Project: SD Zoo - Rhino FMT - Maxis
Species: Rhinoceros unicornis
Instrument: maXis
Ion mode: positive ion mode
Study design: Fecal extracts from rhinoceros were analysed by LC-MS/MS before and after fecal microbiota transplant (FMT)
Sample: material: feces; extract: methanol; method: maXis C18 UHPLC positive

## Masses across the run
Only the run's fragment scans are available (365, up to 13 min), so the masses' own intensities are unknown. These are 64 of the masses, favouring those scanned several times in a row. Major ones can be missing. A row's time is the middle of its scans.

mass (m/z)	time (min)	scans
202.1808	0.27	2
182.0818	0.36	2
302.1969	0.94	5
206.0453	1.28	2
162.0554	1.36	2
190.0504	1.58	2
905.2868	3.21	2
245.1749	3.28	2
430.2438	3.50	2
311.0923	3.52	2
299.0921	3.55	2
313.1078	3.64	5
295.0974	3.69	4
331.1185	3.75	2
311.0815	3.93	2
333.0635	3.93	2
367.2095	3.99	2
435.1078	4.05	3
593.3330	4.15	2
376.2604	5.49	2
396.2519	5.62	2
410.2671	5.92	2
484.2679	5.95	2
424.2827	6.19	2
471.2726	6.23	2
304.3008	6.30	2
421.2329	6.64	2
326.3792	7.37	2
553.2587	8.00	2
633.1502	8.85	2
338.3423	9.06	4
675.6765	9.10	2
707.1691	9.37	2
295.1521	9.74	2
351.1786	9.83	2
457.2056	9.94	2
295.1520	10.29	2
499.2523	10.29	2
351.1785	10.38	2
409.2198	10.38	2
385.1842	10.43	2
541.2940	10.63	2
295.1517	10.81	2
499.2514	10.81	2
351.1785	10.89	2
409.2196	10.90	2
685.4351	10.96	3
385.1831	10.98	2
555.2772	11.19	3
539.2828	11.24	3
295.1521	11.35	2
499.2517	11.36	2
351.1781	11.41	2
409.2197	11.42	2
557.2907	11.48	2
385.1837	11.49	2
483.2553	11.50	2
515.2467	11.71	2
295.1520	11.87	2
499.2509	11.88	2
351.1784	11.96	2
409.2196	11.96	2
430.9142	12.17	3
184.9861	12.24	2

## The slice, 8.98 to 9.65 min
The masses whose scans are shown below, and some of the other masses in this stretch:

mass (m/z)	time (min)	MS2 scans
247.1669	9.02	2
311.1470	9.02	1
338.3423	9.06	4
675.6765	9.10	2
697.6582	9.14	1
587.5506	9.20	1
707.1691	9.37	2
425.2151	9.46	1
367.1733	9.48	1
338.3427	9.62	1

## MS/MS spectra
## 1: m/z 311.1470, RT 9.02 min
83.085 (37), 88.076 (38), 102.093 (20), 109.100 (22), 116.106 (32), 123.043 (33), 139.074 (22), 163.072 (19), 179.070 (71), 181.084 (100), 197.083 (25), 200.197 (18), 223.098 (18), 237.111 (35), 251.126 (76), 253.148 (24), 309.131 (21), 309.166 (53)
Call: Best ion formula, uncertain: C14H24NaO6+. A better scan would help confirm this. Confidence 0.73.
Assigned peaks: 251.126 C12H20NaO4+ | 223.098 C12H15O4+ | 181.084 C8H14NaO3+ | 179.070 C8H12NaO3+ | 139.074 C6H12NaO2+

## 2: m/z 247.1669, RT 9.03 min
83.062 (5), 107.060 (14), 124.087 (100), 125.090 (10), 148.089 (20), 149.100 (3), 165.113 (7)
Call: Best ion formula, uncertain: C12H19N6+. The call may need more than this one scan. Confidence 0.79.
Assigned peaks: 148.089 C8H10N3+ | 124.087 C6H10N3+ | 107.060 C6H7N2+ | 83.062 C4H7N2+

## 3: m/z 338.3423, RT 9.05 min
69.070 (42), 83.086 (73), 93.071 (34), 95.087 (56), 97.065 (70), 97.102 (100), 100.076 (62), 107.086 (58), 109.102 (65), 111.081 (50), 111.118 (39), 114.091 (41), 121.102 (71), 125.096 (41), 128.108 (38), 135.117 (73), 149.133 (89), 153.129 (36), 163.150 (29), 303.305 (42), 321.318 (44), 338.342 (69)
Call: Likely formula C22H43NO ([M+H]+, ion C22H44NO+). Confidence 0.95. Class: Fatty Acyls.
Assigned peaks: 338.342 C22H44NO+ (precursor) | 303.305 C22H39+ | 163.150 C12H19+ | 153.129 C10H17O+ | 149.133 C11H17+ | 135.117 C10H15+ | 128.108 C7H14NO+ | 125.096 C8H13O+ | 121.102 C9H13+ | 111.081 C7H11O+ | 109.102 C8H13+ | 107.086 C8H11+ | 100.076 C5H10NO+ | 97.102 C7H13+ | 97.065 C6H9O+ | 95.087 C7H11+ | 93.071 C7H9+ | 83.086 C6H11+ | 69.070 C5H9+

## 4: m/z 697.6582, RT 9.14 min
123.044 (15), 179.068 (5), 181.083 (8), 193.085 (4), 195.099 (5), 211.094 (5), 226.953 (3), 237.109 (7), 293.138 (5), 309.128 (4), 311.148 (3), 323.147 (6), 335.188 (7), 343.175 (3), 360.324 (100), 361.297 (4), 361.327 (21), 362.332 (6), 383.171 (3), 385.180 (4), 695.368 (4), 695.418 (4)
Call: Appears at about the same time as scan 3, and the two masses fit one molecule, C22H43NO, as [M+H]+ there and [2M+Na]+ here. So this ion is probably C44H86N2NaO2+.
Assigned peaks: 360.324 C22H43NNaO+

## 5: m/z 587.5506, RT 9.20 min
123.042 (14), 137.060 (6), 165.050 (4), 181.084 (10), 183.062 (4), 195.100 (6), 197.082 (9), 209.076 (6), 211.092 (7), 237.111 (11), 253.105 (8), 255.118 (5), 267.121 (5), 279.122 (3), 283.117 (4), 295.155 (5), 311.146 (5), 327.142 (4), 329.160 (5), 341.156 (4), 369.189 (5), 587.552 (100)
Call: Best ion formula, uncertain: C36H72N2NaO2+. This ion alone may not settle the call.

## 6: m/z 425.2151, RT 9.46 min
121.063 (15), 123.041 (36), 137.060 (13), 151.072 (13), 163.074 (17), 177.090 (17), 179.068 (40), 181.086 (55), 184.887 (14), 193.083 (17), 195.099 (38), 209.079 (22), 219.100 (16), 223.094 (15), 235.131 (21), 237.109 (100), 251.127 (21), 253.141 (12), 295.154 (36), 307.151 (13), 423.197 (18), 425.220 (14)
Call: Likely formula C20H34O8 ([M+Na]+, ion C20H34NaO8+). Confidence 0.89.
Assigned peaks: 425.220 C20H34NaO8+ (precursor) | 295.154 C14H24NaO5+ | 253.141 C12H22NaO4+ | 251.127 C12H20NaO4+ | 235.131 C12H20NaO3+ | 223.094 C10H16NaO4+ | 219.100 C11H16NaO3+ | 209.079 C9H14NaO4+ | 195.099 C9H16NaO3+ | 193.083 C9H14NaO3+ | 179.068 C8H12NaO3+ | 177.090 C9H14NaO2+ | 163.074 C8H12NaO2+ | 137.060 C8H9O2+ | 121.063 C6H10NaO+

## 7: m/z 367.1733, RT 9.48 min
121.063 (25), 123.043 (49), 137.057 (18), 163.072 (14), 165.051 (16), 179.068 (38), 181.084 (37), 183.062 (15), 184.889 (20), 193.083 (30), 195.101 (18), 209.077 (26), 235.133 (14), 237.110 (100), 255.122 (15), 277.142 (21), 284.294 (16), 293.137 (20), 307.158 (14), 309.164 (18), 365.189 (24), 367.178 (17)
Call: Likely formula C17H28O7 ([M+Na]+, ion C17H28NaO7+). A better scan would help confirm this. Confidence 0.78.
Assigned peaks: 367.178 C17H28NaO7+ (precursor) | 293.137 C14H22NaO5+ | 277.142 C14H22NaO4+ | 255.122 C11H20NaO5+ | 195.101 C9H16NaO3+ | 181.084 C8H14NaO3+ | 179.068 C8H12NaO3+ | 137.057 C6H10NaO2+ | 121.063 C6H10NaO+

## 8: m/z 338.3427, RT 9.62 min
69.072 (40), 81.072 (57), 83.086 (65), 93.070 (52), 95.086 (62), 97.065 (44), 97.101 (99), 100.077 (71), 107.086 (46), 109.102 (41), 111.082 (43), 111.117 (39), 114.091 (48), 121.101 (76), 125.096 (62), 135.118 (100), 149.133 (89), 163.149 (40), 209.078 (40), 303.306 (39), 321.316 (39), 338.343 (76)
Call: Likely formula C22H43NO ([M+H]+, ion C22H44NO+). Confidence 0.96.
Assigned peaks: 338.343 C22H44NO+ (precursor) | 321.316 C22H41O+ | 303.306 C22H39+ | 163.149 C12H19+ | 149.133 C11H17+ | 135.118 C10H15+ | 125.096 C8H13O+ | 121.101 C9H13+ | 114.091 C6H12NO+ | 111.117 C8H15+ | 111.082 C7H11O+ | 109.102 C8H13+ | 107.086 C8H11+ | 100.077 C5H10NO+ | 97.101 C7H13+ | 97.065 C6H9O+ | 95.086 C7H11+ | 93.070 C7H9+ | 83.086 C6H11+

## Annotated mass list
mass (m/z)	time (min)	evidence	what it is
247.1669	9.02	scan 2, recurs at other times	tentatively C12H19N6+ (perhaps background, or a peak's tail)
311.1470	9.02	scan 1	tentatively C14H24NaO6+
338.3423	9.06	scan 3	probably C22H43NO [M+H]+
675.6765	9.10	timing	probably [2M+H]+ of the molecule that gives 338.3423 (C22H43NO)
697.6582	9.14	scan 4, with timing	probably [2M+Na]+ of the molecule that gives 338.3423 (C22H43NO)
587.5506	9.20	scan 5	tentatively C36H72N2NaO2+
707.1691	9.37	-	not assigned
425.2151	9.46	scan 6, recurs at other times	probably C20H34O8 [M+Na]+ (perhaps background, or a peak's tail)
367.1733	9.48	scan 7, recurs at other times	probably C17H28O7 [M+Na]+ (perhaps background, or a peak's tail)
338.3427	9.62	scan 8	probably C22H43NO [M+H]+

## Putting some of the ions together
- At 9.06 min, 3 masses probably come from one molecule, C22H43NO: 338.3423 [M+H]+, 675.6765 [2M+H]+ and 697.6582 [2M+Na]+.